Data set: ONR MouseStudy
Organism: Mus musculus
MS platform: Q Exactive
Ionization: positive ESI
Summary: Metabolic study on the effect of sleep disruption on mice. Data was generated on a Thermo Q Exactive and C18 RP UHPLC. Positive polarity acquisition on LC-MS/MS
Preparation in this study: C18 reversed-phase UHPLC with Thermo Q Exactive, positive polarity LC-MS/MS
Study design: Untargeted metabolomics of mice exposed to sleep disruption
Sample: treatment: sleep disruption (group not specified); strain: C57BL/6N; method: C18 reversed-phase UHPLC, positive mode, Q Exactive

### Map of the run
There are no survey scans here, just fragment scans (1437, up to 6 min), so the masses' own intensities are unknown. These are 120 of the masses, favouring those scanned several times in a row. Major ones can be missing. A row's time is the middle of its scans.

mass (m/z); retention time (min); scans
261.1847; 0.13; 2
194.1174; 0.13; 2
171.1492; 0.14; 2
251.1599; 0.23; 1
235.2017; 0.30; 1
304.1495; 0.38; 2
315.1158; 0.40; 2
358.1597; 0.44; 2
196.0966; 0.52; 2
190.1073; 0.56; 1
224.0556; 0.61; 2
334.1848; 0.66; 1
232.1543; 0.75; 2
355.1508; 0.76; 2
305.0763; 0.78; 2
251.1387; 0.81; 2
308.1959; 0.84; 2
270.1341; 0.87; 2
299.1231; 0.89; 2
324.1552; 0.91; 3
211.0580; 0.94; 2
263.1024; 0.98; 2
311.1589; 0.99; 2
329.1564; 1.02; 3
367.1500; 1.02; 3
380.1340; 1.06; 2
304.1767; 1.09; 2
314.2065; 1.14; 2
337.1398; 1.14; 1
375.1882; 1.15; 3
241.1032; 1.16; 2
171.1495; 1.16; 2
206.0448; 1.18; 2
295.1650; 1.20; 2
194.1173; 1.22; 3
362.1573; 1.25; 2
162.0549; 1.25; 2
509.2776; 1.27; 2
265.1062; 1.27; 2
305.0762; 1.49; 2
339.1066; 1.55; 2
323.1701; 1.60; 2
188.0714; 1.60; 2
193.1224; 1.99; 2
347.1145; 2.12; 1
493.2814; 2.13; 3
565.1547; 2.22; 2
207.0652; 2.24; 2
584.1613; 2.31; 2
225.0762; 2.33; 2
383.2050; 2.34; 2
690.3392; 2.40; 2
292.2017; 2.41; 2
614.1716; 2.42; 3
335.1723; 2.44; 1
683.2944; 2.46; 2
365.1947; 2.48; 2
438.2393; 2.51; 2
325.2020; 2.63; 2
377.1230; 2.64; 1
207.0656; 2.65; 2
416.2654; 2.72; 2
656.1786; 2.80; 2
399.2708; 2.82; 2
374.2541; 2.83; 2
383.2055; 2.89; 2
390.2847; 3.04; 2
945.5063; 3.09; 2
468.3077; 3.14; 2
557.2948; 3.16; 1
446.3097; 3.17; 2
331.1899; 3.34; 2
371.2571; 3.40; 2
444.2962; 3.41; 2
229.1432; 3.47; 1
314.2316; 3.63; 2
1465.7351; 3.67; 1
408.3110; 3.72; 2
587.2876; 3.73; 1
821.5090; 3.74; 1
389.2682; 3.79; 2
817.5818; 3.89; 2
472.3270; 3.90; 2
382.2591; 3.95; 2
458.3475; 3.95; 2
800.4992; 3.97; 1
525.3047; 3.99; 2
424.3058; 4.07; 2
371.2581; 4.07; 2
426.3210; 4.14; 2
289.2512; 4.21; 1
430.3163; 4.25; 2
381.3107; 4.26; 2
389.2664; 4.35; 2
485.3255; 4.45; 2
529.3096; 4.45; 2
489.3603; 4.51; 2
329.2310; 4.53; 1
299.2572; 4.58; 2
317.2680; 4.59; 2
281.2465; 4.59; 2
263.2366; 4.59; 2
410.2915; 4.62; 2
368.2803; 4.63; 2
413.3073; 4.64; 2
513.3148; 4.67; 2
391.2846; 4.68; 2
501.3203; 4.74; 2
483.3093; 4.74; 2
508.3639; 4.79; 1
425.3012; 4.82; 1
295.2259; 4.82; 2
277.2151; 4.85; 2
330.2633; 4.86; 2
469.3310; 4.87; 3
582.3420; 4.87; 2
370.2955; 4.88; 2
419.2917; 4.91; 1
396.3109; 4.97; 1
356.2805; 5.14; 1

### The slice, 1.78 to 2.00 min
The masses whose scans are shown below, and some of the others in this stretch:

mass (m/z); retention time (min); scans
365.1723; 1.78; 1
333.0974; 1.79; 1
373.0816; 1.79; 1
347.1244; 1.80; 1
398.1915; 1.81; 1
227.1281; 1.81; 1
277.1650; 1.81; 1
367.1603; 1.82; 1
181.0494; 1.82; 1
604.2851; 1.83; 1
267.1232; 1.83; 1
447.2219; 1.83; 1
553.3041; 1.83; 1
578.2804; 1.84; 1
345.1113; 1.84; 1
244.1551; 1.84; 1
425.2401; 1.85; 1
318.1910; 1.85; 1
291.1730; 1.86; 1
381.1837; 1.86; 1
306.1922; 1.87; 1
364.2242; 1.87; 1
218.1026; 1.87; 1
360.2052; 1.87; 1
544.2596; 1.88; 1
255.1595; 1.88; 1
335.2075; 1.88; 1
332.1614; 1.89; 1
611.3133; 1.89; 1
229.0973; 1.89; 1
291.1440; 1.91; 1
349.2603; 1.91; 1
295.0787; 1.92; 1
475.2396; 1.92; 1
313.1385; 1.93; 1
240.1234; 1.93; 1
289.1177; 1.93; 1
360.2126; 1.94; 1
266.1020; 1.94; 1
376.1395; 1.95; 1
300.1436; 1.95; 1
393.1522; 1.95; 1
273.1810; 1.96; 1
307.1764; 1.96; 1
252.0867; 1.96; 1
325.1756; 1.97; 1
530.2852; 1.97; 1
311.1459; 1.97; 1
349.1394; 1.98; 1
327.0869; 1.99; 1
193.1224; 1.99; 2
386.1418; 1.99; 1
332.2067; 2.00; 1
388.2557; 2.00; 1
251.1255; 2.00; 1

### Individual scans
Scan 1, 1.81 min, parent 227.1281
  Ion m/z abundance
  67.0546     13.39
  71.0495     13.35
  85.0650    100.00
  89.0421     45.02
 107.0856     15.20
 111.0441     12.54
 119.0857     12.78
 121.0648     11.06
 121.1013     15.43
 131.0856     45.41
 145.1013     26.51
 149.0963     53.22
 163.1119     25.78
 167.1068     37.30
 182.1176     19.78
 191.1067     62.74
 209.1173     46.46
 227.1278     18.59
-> C12H18O4, [M+H]+: 12-hydroxyjasmonic acid or an isomer (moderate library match). O=C(O)CC1CCC(=O)C1CC=CCCO.
Peak formulas, by exact mass:
  67.0546 C5H7+ (C7H12O4 lost)
  71.0495 C4H7O+ (C8H12O3 lost)
  85.0650 C5H9O+ (C7H10O3 lost)
  111.0441 C6H7O2+ (C6H12O2 lost)
  119.0857 C9H11+ (C3H8O4 lost)
  131.0856 C10H11+
  145.1013 C11H13+
  149.0963 C10H13O+ (C2H6O3 lost)
  163.1119 C11H15O+ (CH2O2 + H2O lost)
  167.1068 C10H15O2+ (C2H4O2 lost)
  191.1067 C12H15O2+ (2 H2O lost)
  209.1173 C12H17O3+ (H2O lost)
  227.1278 C12H19O4+ precursor

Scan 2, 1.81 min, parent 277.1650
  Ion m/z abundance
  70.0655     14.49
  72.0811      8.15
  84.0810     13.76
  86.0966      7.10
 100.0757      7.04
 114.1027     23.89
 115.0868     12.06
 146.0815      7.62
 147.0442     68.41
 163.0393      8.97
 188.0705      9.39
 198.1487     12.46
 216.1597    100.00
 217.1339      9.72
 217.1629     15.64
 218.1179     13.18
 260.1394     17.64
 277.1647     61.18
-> Composition C14H21N4O2+; not identified further.
Peak formulas, by exact mass:
  70.0655 C4H8N+
  72.0811 C4H10N+
  84.0810 C5H10N+ (C9H11N3O2 lost)
  86.0966 C5H12N+ (C9H9N3O2 lost)
  100.0757 C5H10NO+ (C9H11N3O lost)
  114.1027 C5H12N3+ (C9H9NO2 lost)
  115.0868 C5H11N2O+ (C9H10N2O lost)
  147.0442 C9H7O2+ (C5H14N4 lost)
  188.0705 C11H10NO2+ (C3H11N3 lost)
  217.1339 C13H17N2O+ (CH4N2O lost)
  218.1179 C13H16NO2+ (CH5N3 lost)
  260.1394 C14H18N3O2+ (NH3 lost)
  277.1647 C14H21N4O2+ precursor

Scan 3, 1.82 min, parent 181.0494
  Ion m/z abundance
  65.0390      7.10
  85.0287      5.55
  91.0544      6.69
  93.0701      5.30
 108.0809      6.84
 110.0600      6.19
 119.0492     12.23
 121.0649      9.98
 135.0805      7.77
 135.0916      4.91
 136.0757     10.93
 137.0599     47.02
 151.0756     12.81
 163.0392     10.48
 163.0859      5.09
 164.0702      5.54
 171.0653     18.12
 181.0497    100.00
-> [M+H-H2O]+ of C9H10O5; a weak lead is Syringic acid, COc1cc(C(=O)O)cc(OC)c1O or something close to it.
Peak formulas, by exact mass:
  65.0390 C5H5+ (C4H4O4 lost)
  85.0287 C4H5O2+ (C5H4O2 lost)
  91.0544 C7H7+ (C2H2O4 lost)
  93.0701 C7H9+ (C2O4 lost)
  119.0492 C8H7O+ (CH2O3 lost)
  137.0599 C8H9O2+ (CO2 lost)
  163.0392 C9H7O3+ (H2O lost)
  181.0497 C9H9O4+ precursor
Candidates for C9H10O5 [M+H-H2O]+, with the chance of each:
  0.49 Syringic acid, COc1cc(C(=O)O)cc(OC)c1O
  0.51 not listed

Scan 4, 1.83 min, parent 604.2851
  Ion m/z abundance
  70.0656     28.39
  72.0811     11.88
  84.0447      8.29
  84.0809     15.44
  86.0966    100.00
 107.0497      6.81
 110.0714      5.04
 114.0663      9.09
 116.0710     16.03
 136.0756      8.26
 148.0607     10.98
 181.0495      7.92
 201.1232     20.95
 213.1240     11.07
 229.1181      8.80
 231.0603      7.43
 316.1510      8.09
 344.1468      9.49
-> Small ions: 116.0710 C5H10NO2+, 107.0497 C7H7O+, 86.0966 C5H12N+, 84.0809 C5H10N+, 84.0447 C4H6NO+, 72.0811 C4H10N+, 70.0656 C4H8N+. Commonly read as 86.0966 (leucine or isoleucine immonium), 84.0809 (lysine or pipecolate immonium), 70.0656 (proline immonium), though other structures fit. No confident formula. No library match.

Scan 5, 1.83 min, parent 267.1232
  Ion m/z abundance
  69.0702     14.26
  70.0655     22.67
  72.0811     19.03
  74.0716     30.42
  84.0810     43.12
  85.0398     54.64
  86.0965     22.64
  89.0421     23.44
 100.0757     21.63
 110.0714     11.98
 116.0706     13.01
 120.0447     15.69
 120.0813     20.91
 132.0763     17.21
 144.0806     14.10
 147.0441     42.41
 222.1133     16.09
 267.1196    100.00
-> Small ions: 144.0806 C10H10N+, 120.0813 C8H10N+, 116.0706 C5H10NO2+, 86.0965 C5H12N+, 85.0398 C3H5N2O+, 84.0810 C5H10N+, 74.0716 C2H8N3+, 72.0811 C4H10N+, 70.0655 C4H8N+, 69.0702 C5H9+. Commonly read as 120.0813 (phenylalanine immonium), 86.0965 (leucine or isoleucine immonium), 84.0810 (lysine or pipecolate immonium), though other structures fit. No confident formula. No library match.

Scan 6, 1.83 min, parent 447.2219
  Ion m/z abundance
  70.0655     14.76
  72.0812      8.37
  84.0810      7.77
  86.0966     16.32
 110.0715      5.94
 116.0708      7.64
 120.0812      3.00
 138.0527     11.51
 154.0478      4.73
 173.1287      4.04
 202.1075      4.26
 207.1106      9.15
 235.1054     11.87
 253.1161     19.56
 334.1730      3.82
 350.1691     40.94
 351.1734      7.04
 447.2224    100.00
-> C20H32N4NaO6+; most likely C20H32N4O6 as [M+Na]+. No structure assigned.
Peak formulas, by exact mass:
  70.0655 C4H8N+
  72.0812 C4H10N+
  84.0810 C5H10N+
  86.0966 C5H12N+
  110.0715 C5H8N3+
  116.0708 C5H10NO2+
  120.0812 C8H10N+
  138.0527 C5H9NNaO2+
  154.0478 C5H9NNaO3+
  173.1287 C8H17N2O2+
  202.1075 C9H16NO4+
  207.1106 C9H16N2NaO2+
  235.1054 C10H16N2NaO3+
  253.1161 C10H18N2NaO4+ (C10H14N2O2 lost)
  334.1730 C15H25N3NaO4+ (C5H7NO2 lost)
  447.2224 C20H32N4NaO6+ precursor
Candidates for C20H32N4O6 [M+Na]+, with the chance of each:
  0.11 CC(=O)NC(C)C(=O)NC(C(=O)N1CCCC1C(=O)N1CCCC1C(=O)O)C(C)C (in silico)
  0.89 not listed

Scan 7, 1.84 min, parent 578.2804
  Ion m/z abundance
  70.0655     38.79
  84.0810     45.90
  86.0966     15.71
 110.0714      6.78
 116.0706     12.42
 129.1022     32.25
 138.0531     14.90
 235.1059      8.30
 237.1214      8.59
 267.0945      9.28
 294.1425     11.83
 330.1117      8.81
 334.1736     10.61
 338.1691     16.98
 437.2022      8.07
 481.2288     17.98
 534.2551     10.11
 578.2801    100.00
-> C25H41N5NaO9+; most likely C25H41N5O9 as [M+Na]+. No structure assigned.
Peak formulas, by exact mass:
  70.0655 C4H8N+
  84.0810 C5H10N+
  86.0966 C5H12N+
  110.0714 C5H8N3+
  116.0706 C5H10NO2+
  129.1022 C6H13N2O+
  138.0531 C5H9NNaO2+
  235.1059 C10H16N2NaO3+
  237.1214 C10H18N2NaO3+
  578.2801 C25H41N5NaO9+ precursor

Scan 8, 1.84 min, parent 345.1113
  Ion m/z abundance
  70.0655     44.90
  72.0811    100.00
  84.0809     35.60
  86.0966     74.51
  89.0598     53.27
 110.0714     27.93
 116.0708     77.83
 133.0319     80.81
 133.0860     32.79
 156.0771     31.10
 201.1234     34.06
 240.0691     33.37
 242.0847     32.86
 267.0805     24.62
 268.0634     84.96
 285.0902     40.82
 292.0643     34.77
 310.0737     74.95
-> Best ion formula, uncertain: C14H21N2O6S+.
Peak formulas, by exact mass:
  70.0655 C4H8N+
  72.0811 C4H10N+
  84.0809 C5H10N+
  86.0966 C5H12N+
  89.0598 C4H9O2+
  116.0708 C5H10NO2+
  133.0319 C5H9O2S+
  133.0860 C6H13O3+
  201.1234 C9H17N2O3+ (C5H4O3S lost)
  240.0691 C11H14NO3S+ (C3H7NO3 lost)
  242.0847 C11H16NO3S+ (C3H5NO3 lost)
  267.0805 C12H15N2O3S+ (C2H6O3 lost)
  268.0634 C12H14NO4S+ (C2H7NO2 lost)
  285.0902 C12H17N2O4S+ (C2H4O2 lost)
  292.0643 C14H14NO4S+ (2 H2O + NH3 lost)
  310.0737 C14H16NO5S+ (H2O + NH3 lost)

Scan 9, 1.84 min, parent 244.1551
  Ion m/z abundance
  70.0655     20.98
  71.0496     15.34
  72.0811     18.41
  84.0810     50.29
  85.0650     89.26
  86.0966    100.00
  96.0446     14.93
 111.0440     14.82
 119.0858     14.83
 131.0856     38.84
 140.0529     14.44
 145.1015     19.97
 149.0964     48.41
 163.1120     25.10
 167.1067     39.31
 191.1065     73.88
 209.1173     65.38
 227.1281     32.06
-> Appears at about the same time as scan 1, and the two masses fit one molecule, C12H18O4, as [M+H]+ there and [M+NH4]+ here. That would make the ion C12H22NO4+.
Peak formulas, by exact mass:
  71.0496 C4H7O+ (C8H15NO3 lost)
  85.0650 C5H9O+ (C7H13NO3 lost)
  111.0440 C6H7O2+ (C6H15NO2 lost)
  119.0858 C9H11+
  131.0856 C10H11+
  145.1015 C11H13+
  149.0964 C10H13O+
  163.1120 C11H15O+
  167.1067 C10H15O2+ (C2H7NO2 lost)
  191.1065 C12H15O2+ (2 H2O + NH3 lost)
  209.1173 C12H17O3+ (H2O + NH3 lost)
  227.1281 C12H19O4+ (NH3 lost)

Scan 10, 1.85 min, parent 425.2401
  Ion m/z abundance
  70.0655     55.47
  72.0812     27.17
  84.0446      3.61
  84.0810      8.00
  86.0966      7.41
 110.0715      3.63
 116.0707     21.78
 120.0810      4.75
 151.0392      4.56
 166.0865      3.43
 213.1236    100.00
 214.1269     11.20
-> Appears at about the same time as scan 6, and together they fit one molecule, C20H32N4O6, as [M+Na]+ there and [M+H]+ here. So this ion is probably C20H33N4O6+.
Peak formulas, by exact mass:
  70.0655 C4H8N+
  72.0812 C4H10N+
  84.0810 C5H10N+
  86.0966 C5H12N+
  116.0707 C5H10NO2+
  120.0810 C8H10N+
  151.0392 C8H7O3+
  213.1236 C10H17N2O3+

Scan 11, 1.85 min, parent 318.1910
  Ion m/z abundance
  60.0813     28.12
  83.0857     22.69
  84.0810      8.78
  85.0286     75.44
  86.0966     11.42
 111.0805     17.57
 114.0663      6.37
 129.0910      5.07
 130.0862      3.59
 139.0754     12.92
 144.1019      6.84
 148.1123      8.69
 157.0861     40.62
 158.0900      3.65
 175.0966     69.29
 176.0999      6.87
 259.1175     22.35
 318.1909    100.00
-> acylcarnitine; CAR 8:1;O2; C15H27NO6; [M+H]+.
Peak formulas, by exact mass:
  60.0813 C3H10N+
  83.0857 C6H11+
  84.0810 C5H10N+
  85.0286 C4H5O2+
  86.0966 C5H12N+
  111.0805 C7H11O+
  129.0910 C7H13O2+ (C8H15NO4 lost)
  130.0862 C6H12NO2+ (C9H16O4 lost)
  139.0754 C8H11O2+ (C7H17NO4 lost)
  144.1019 C7H14NO2+ (C8H14O4 lost)
  148.1123 C10H14N+
  157.0861 C8H13O3+ (C7H15NO3 lost)
  175.0966 C8H15O4+ (C7H13NO2 lost)
  259.1175 C12H19O6+ (C3H9N lost)
  318.1909 C15H28NO6+ precursor

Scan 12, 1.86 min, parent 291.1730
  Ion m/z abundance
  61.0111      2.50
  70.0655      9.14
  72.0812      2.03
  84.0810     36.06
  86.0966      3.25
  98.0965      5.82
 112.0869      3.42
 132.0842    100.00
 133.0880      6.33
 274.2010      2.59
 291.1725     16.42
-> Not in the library, but it fragments like Met-Leu (CSCCC(N)C(=O)NC(CC(C)C)C(=O)O) offset by +28.0313 = +C2H4. That gives C13H26N2O3S ([M+H]+). Treat the relationship as a lead only.
Peak formulas, by exact mass:
  61.0111 C2H5S+
  70.0655 C4H8N+
  84.0810 C5H10N+
  86.0966 C5H12N+
  98.0965 C6H12N+ (C7H15NO3S lost)
  132.0842 C6H14NS+ (C7H13NO3 lost)
  291.1725 C13H27N2O3S+ precursor

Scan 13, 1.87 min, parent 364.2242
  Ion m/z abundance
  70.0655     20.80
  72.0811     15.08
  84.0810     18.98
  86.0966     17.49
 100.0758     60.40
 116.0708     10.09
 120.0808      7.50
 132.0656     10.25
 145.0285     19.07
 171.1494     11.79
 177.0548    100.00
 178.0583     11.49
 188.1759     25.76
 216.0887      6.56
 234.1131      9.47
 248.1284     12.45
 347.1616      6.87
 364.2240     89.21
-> C19H30N3O4+; most likely C19H29N3O4 as [M+H]+. No structure assigned.
Peak formulas, by exact mass:
  70.0655 C4H8N+
  72.0811 C4H10N+
  84.0810 C5H10N+
  86.0966 C5H12N+
  100.0758 C5H10NO+
  116.0708 C5H10NO2+
  120.0808 C8H10N+
  132.0656 C5H10NO3+
  145.0285 C9H5O2+
  171.1494 C9H19N2O+ (C10H11NO3 lost)
  177.0548 C10H9O3+ (C9H21N3O lost)
  188.1759 C9H22N3O+ (C10H8O3 lost)
  234.1131 C13H16NO3+ (C6H14N2O lost)
  248.1284 C14H18NO3+ (C5H12N2O lost)
  364.2240 C19H30N3O4+ precursor
Candidates for C19H29N3O4 [M+H]+, with the chance of each:
  0.12 COc1cc(C=CC(=O)NCCCCNCCCNC(C)=O)ccc1O (in silico)
  0.07 COc1cc(C=CC(=O)NCCCNCCCCNC(C)=O)ccc1O (in silico)
  0.81 not listed

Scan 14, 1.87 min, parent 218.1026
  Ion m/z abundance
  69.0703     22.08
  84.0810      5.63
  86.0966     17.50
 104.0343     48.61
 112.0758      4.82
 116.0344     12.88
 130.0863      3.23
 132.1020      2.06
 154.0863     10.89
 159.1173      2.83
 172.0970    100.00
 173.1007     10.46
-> C9H16NO5+; most likely C9H15NO5 as [M+H]+. No structure assigned.
Peak formulas, by exact mass:
  69.0703 C5H9+ (C4H7NO5 lost)
  84.0810 C5H10N+ (C4H6O5 lost)
  86.0966 C5H12N+ (C4H4O5 lost)
  104.0343 C3H6NO3+ (C6H10O2 lost)
  112.0758 C6H10NO+ (C3H6O4 lost)
  116.0344 C4H6NO3+ (C5H10O2 lost)
  154.0863 C8H12NO2+ (CH2O2 + H2O lost)
  172.0970 C8H14NO3+ (CH2O2 lost)
Candidates for C9H15NO5 [M+H]+, with the chance of each:
  0.19 2-[(2-carboxyacetyl)amino]-3-methylpentanoic acid, CCC(C)C(NC(=O)CC(=O)O)C(=O)O (in silico)
  0.81 not listed

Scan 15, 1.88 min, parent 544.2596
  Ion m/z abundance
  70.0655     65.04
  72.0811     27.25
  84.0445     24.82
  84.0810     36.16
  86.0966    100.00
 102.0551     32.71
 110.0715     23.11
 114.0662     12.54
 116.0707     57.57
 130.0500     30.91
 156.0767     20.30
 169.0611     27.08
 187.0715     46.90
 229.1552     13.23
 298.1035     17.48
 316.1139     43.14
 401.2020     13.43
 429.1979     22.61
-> C23H38N5O10+; most likely C23H37N5O10 as [M+H]+. No structure assigned. Class: Carboxylic acids and derivatives.
Peak formulas, by exact mass:
  70.0655 C4H8N+
  72.0811 C4H10N+
  84.0445 C4H6NO+
  84.0810 C5H10N+
  86.0966 C5H12N+
  102.0551 C4H8NO2+
  110.0715 C5H8N3+
  114.0662 C4H8N3O+
  116.0707 C5H10NO2+
  130.0500 C5H8NO3+
  156.0767 C6H10N3O2+
  169.0611 C7H9N2O3+
  187.0715 C7H11N2O4+
  229.1552 C11H21N2O3+
  298.1035 C12H16N3O6+
  316.1139 C12H18N3O7+
  401.2020 C17H29N4O7+ (C6H9NO3 lost)
  429.1979 C18H29N4O8+ (C5H9NO2 lost)

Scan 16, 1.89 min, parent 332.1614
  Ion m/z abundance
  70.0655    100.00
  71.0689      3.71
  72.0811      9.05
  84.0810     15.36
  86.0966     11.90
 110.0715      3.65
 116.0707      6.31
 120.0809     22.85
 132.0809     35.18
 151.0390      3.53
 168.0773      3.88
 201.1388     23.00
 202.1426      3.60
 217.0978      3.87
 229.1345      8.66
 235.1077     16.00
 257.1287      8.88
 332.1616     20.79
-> Small ions: 132.0809 C9H10N+, 120.0809 C8H10N+, 116.0707 C5H10NO2+, 86.0966 C5H12N+, 84.0810 C5H10N+, 72.0811 C4H10N+, 70.0655 C4H8N+. Commonly read as 120.0809 (phenylalanine immonium), 84.0810 (lysine or pipecolate immonium), 70.0655 (proline immonium), though other structures fit. Ranked ion formulas (unconfirmed): C17H22N3O4+ 0.12. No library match.

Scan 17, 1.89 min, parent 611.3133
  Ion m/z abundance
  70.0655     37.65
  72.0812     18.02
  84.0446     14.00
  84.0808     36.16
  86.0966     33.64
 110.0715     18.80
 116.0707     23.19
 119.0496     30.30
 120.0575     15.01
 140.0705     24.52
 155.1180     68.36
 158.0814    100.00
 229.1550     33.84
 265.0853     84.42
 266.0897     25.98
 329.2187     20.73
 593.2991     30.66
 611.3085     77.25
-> Small ions: 158.0814 C7H12NO3+, 116.0707 C5H10NO2+, 86.0966 C5H12N+, 84.0808 C5H10N+, 84.0446 C4H6NO+, 72.0812 C4H10N+, 70.0655 C4H8N+. Commonly read as 86.0966 (leucine or isoleucine immonium), 84.0808 (lysine or pipecolate immonium), 70.0655 (proline immonium), though other structures fit. Ranked ion formulas (unconfirmed): C37H43N2O6+ 0.08. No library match.

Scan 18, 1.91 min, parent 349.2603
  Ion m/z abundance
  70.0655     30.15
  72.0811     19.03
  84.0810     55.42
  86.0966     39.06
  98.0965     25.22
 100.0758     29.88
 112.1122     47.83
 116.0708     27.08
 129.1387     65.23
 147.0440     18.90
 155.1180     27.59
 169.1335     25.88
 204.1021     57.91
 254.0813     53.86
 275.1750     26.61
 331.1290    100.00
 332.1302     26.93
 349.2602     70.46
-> Small ions: 129.1387 C7H17N2+, 116.0708 C5H10NO2+, 112.1122 C7H14N+, 98.0965 C6H12N+, 86.0966 C5H12N+, 84.0810 C5H10N+, 72.0811 C4H10N+, 70.0655 C4H8N+. Commonly read as 86.0966 (leucine or isoleucine immonium), 84.0810 (lysine or pipecolate immonium), 70.0655 (proline immonium), though other structures fit. No confident formula. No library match.

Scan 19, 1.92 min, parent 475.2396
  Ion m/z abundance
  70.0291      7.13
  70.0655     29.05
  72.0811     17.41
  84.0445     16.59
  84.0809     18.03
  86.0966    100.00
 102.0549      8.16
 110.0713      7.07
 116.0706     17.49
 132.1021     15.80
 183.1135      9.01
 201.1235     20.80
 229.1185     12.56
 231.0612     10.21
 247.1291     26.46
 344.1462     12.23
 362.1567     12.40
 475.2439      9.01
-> C20H35N4O9+; most likely C20H34N4O9 as [M+H]+. No structure assigned. Class: Polypeptides.
Peak formulas, by exact mass:
  70.0291 C3H4NO+
  70.0655 C4H8N+
  72.0811 C4H10N+
  84.0445 C4H6NO+
  84.0809 C5H10N+
  86.0966 C5H12N+
  102.0549 C4H8NO2+
  110.0713 C5H8N3+
  116.0706 C5H10NO2+
  132.1021 C6H14NO2+
  183.1135 C9H15N2O2+
  201.1235 C9H17N2O3+
  229.1185 C10H17N2O4+
  231.0612 C8H11N2O6+
  247.1291 C10H19N2O5+
  344.1462 C14H22N3O7+ (C6H13NO2 lost)
  362.1567 C14H24N3O8+ (C6H11NO lost)
  475.2439 C20H35N4O9+ precursor

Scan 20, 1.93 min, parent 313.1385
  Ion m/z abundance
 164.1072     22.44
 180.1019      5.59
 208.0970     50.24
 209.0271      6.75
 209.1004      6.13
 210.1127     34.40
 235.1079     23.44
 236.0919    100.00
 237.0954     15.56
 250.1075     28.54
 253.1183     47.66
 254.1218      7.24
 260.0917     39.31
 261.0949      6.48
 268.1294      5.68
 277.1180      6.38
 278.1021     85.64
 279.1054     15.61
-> Composition C14H21N2O6+; not identified further.
Peak formulas, by exact mass:
  164.1072 C10H14NO+ (C4H7NO5 lost)
  180.1019 C10H14NO2+ (C4H7NO4 lost)
  208.0970 C11H14NO3+ (C3H7NO3 lost)
  210.1127 C11H16NO3+ (C3H5NO3 lost)
  235.1079 C12H15N2O3+ (C2H6O3 lost)
  236.0919 C12H14NO4+ (C2H7NO2 lost)
  250.1075 C13H16NO4+ (CH5NO2 lost)
  253.1183 C12H17N2O4+ (C2H4O2 lost)
  260.0917 C14H14NO4+ (2 H2O + NH3 lost)
  277.1180 C14H17N2O4+ (2 H2O lost)
  278.1021 C14H16NO5+ (H2O + NH3 lost)

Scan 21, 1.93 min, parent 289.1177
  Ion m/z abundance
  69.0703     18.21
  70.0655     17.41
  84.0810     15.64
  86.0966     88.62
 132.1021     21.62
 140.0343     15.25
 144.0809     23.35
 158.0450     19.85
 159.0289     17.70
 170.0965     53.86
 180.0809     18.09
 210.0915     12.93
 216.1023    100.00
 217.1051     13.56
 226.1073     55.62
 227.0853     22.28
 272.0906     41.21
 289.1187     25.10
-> C15H17N2O4+; most likely C15H16N2O4 as [M+H]+. No structure assigned.
Peak formulas, by exact mass:
  69.0703 C5H9+
  70.0655 C4H8N+
  84.0810 C5H10N+
  86.0966 C5H12N+
  140.0343 C6H6NO3+ (C9H11NO lost)
  144.0809 C10H10N+ (C5H7NO4 lost)
  158.0450 C6H8NO4+ (C9H9N lost)
  170.0965 C12H12N+ (C3H5NO4 lost)
  180.0809 C13H10N+ (C2H7NO4 lost)
  210.0915 C14H12NO+ (CH5NO3 lost)
  216.1023 C13H14NO2+ (C2H3NO2 lost)
  272.0906 C15H14NO4+ (NH3 lost)
  289.1187 C15H17N2O4+ precursor
Candidates for C15H16N2O4 [M+H]+, with the chance of each:
  0.41 O=C(O)CCC1NC(C(=O)O)Cc2c1[nH]c1ccccc21
  0.04 O=C(O)CCC1(C(=O)O)NCCc2c1[nH]c1ccccc21
  0.55 not listed

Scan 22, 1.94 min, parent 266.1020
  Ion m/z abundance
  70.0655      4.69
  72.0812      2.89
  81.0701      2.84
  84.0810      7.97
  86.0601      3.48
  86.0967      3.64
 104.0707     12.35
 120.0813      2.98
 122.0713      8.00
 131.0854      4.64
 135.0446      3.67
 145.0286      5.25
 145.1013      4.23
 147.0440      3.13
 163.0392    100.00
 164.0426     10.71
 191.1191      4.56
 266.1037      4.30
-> Tentatively O=C(O)CCCNC(=O)C=Cc1ccc(O)c(O)c1 (C13H15NO5, [M+H]+).
Peak formulas, by exact mass:
  70.0655 C4H8N+ (C9H8O5 lost)
  84.0810 C5H10N+ (C8H6O5 lost)
  104.0707 C4H10NO2+ (C9H6O3 lost)
  131.0854 C10H11+ (C3H5NO5 lost)
  145.0286 C9H5O2+ (C4H11NO3 lost)
  145.1013 C11H13+ (C2H3NO5 lost)
  163.0392 C9H7O3+ (C4H9NO2 lost)
  266.1037 C13H16NO5+ precursor
Candidates for C13H15NO5 [M+H]+, with the chance of each:
  0.51 O=C(O)CCCNC(=O)C=Cc1ccc(O)c(O)c1
  0.49 not listed

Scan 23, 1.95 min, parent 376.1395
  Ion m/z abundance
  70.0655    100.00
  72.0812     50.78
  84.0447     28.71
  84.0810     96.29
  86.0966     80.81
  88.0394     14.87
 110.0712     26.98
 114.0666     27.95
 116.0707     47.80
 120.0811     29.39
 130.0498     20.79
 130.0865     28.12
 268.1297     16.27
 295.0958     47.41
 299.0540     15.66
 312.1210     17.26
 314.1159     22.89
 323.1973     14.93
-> The ion is best explained as C19H22NO7+.
Peak formulas, by exact mass:
  70.0655 C4H8N+
  72.0812 C4H10N+
  84.0447 C4H6NO+
  84.0810 C5H10N+
  86.0966 C5H12N+
  88.0394 C3H6NO2+
  116.0707 C5H10NO2+
  120.0811 C8H10N+
  130.0498 C5H8NO3+
  130.0865 C6H12NO2+
  295.0958 C18H15O4+
  299.0540 C16H11O6+
  312.1210 C15H20O7+•
  314.1159 C18H18O5+•

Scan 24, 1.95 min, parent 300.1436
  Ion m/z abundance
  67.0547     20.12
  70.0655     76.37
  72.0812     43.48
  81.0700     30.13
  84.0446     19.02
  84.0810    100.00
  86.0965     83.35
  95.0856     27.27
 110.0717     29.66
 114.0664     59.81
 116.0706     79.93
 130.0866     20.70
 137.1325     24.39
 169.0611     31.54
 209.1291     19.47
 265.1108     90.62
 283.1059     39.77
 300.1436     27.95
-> Small ions: 137.1325 C10H17+, 130.0866 C6H12NO2+, 116.0706 C5H10NO2+, 95.0856 C7H11+, 86.0965 C5H12N+, 84.0810 C5H10N+, 84.0446 C4H6NO+, 81.0700 C6H9+, 72.0812 C4H10N+, 70.0655 C4H8N+, 67.0547 C5H7+. Commonly read as 86.0965 (leucine or isoleucine immonium), 84.0810 (lysine or pipecolate immonium), 84.0446 (glutamate or glutamine fragment), though other structures fit. No confident formula. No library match.

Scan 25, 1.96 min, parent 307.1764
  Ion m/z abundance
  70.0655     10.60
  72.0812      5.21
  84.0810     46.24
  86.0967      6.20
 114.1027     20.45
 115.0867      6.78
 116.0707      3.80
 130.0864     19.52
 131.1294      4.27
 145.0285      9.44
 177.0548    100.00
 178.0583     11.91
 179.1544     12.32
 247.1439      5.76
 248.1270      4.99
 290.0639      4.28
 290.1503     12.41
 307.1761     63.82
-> [M+H]+ of C15H22N4O3: Feruloyl agmatine, COc1cc(C=CC(=O)NCCCCNC(=N)N)ccc1O, or an isomer much like it.
Peak formulas, by exact mass:
  70.0655 C4H8N+
  72.0812 C4H10N+
  84.0810 C5H10N+
  86.0967 C5H12N+
  114.1027 C5H12N3+ (C10H11NO3 lost)
  115.0867 C5H11N2O+ (C10H12N2O2 lost)
  130.0864 C6H12NO2+ (C9H11N3O lost)
  131.1294 C5H15N4+ (C10H8O3 lost)
  145.0285 C9H5O2+ (C6H18N4O lost)
  177.0548 C10H9O3+ (C5H14N4 lost)
  179.1544 C11H19N2+ (C4H4N2O3 lost)
  247.1439 C14H19N2O2+ (CH4N2O lost)
  290.1503 C15H20N3O3+ (NH3 lost)
  307.1761 C15H23N4O3+ precursor
Candidates for C15H22N4O3 [M+H]+, with the chance of each:
  0.44 Feruloyl agmatine, COc1cc(C=CC(=O)NCCCCNC(=N)N)ccc1O
  0.56 not listed

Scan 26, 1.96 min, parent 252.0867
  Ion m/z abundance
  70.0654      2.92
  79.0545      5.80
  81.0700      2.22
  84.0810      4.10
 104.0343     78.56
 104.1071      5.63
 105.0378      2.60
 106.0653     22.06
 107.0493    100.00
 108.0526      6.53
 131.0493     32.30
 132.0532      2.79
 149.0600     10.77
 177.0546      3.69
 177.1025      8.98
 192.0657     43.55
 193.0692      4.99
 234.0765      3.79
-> C12H14NO5+; most likely C12H13NO5 as [M+H]+. No structure assigned.
Peak formulas, by exact mass:
  79.0545 C6H7+ (C6H7NO5 lost)
  84.0810 C5H10N+ (C7H4O5 lost)
  104.0343 C3H6NO3+ (C9H8O2 lost)
  106.0653 C7H8N+ (C5H6O5 lost)
  107.0493 C7H7O+ (C5H7NO4 lost)
  131.0493 C9H7O+ (C3H7NO4 lost)
  149.0600 C9H9O2+ (C3H5NO3 lost)
  192.0657 C10H10NO3+ (C2H4O2 lost)
Candidates for C12H13NO5 [M+H]+, with the chance of each:
  0.21 O=C(O)CC(=O)NC(CC(=O)O)c1ccccc1 (in silico)
  0.79 not listed

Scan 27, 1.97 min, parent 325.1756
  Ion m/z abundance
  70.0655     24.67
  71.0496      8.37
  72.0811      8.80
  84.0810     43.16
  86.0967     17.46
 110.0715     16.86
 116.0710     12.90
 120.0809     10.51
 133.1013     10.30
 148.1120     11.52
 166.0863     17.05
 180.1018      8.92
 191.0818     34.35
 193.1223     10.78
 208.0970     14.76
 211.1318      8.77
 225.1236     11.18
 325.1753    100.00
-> Best ion formula, uncertain: C16H25N2O5+.
Peak formulas, by exact mass:
  70.0655 C4H8N+
  71.0496 C4H7O+
  72.0811 C4H10N+
  84.0810 C5H10N+
  86.0967 C5H12N+
  116.0710 C5H10NO2+
  120.0809 C8H10N+
  133.1013 C10H13+ (C6H12N2O5 lost)
  148.1120 C10H14N+ (C6H11NO5 lost)
  166.0863 C9H12NO2+ (C7H13NO3 lost)
  180.1018 C10H14NO2+ (C6H11NO3 lost)
  191.0818 C10H11N2O2+ (C6H14O3 lost)
  193.1223 C12H17O2+ (C4H8N2O3 lost)
  208.0970 C11H14NO3+ (C5H11NO2 lost)
  211.1318 C12H19O3+ (C4H6N2O2 lost)
  225.1236 C11H17N2O3+ (C5H8O2 lost)
  325.1753 C16H25N2O5+ precursor

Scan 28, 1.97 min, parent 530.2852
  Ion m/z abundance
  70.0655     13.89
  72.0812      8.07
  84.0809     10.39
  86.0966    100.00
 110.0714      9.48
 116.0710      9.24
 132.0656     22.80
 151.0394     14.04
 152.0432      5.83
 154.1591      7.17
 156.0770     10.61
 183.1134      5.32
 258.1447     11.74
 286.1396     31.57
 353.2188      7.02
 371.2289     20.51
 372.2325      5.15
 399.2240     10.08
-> Best ion formula, uncertain: C23H40N5O9+. This scan alone may not settle the call.
Peak formulas, by exact mass:
  70.0655 C4H8N+
  72.0812 C4H10N+
  84.0809 C5H10N+
  86.0966 C5H12N+
  110.0714 C5H8N3+
  116.0710 C5H10NO2+
  132.0656 C5H10NO3+
  151.0394 C8H7O3+
  154.1591 C10H20N+
  156.0770 C6H10N3O2+
  183.1134 C9H15N2O2+
  258.1447 C11H20N3O4+
  286.1396 C12H20N3O5+
  399.2240 C18H31N4O6+ (C5H9NO3 lost)

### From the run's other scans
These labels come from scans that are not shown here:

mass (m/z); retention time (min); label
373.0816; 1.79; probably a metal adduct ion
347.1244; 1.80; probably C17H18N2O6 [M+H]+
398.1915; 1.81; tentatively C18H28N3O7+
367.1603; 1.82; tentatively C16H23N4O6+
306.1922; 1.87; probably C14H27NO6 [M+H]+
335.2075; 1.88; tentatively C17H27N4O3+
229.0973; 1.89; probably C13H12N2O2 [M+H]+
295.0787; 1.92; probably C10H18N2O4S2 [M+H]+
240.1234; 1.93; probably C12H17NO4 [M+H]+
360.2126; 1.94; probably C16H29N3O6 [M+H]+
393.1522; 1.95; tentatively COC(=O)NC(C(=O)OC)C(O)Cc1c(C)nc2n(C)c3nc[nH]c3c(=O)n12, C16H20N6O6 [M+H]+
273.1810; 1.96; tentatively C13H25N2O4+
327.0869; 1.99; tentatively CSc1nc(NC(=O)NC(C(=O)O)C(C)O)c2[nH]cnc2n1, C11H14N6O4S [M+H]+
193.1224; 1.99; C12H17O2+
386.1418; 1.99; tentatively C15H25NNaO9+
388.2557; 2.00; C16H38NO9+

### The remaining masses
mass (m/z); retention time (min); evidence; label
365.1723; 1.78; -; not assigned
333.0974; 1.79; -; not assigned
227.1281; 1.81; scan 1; tentatively 12-hydroxyjasmonic acid or an isomer, C12H18O4 [M+H]+
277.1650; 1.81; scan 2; C14H21N4O2+
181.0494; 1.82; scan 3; tentatively Syringic acid or an isomer, C9H10O5 [M+H-H2O]+
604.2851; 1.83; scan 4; not assigned
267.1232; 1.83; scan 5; not assigned
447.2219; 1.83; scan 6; probably C20H32N4O6 [M+Na]+
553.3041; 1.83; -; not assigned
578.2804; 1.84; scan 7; probably C25H41N5O9 [M+Na]+
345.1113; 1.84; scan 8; tentatively C14H21N2O6S+
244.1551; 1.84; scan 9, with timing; probably [M+NH4]+ of the molecule that gives 227.1281 (tentatively 12-hydroxyjasmonic acid or an isomer)
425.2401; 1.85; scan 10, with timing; probably [M+H]+ of the molecule that gives 447.2219 (C20H32N4O6)
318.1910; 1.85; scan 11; CAR 8:1;O2, C15H27NO6 [M+H]+
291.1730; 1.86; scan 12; probably C13H26N2O3S [M+H]+
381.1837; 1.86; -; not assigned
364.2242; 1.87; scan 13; probably C19H29N3O4 [M+H]+
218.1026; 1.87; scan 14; probably C9H15NO5 [M+H]+
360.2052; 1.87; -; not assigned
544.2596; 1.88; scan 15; probably C23H37N5O10 [M+H]+
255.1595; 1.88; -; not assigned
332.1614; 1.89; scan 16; not assigned
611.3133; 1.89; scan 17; not assigned
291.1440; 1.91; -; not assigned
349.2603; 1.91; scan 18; not assigned
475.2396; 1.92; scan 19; probably C20H34N4O9 [M+H]+
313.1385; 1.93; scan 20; C14H21N2O6+
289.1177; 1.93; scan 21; probably C15H16N2O4 [M+H]+
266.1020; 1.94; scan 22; tentatively O=C(O)CCCNC(=O)C=Cc1ccc(O)c(O)c1, C13H15NO5 [M+H]+
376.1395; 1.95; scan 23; C19H22NO7+
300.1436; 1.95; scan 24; not assigned
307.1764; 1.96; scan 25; Feruloyl agmatine or an isomer, C15H22N4O3 [M+H]+
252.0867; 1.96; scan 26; probably C12H13NO5 [M+H]+
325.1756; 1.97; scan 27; tentatively C16H25N2O5+
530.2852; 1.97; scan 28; tentatively C23H40N5O9+
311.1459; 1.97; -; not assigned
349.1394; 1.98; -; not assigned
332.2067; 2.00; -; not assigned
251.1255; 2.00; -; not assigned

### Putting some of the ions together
- At 1.81 min, 2 masses probably come from one molecule, tentatively 12-hydroxyjasmonic acid or an isomer (C12H18O4): 227.1281 [M+H]+ and 244.1551 [M+NH4]+.
- At 1.83 min, 2 masses probably come from one molecule, C20H32N4O6: 447.2219 [M+Na]+ and 425.2401 [M+H]+.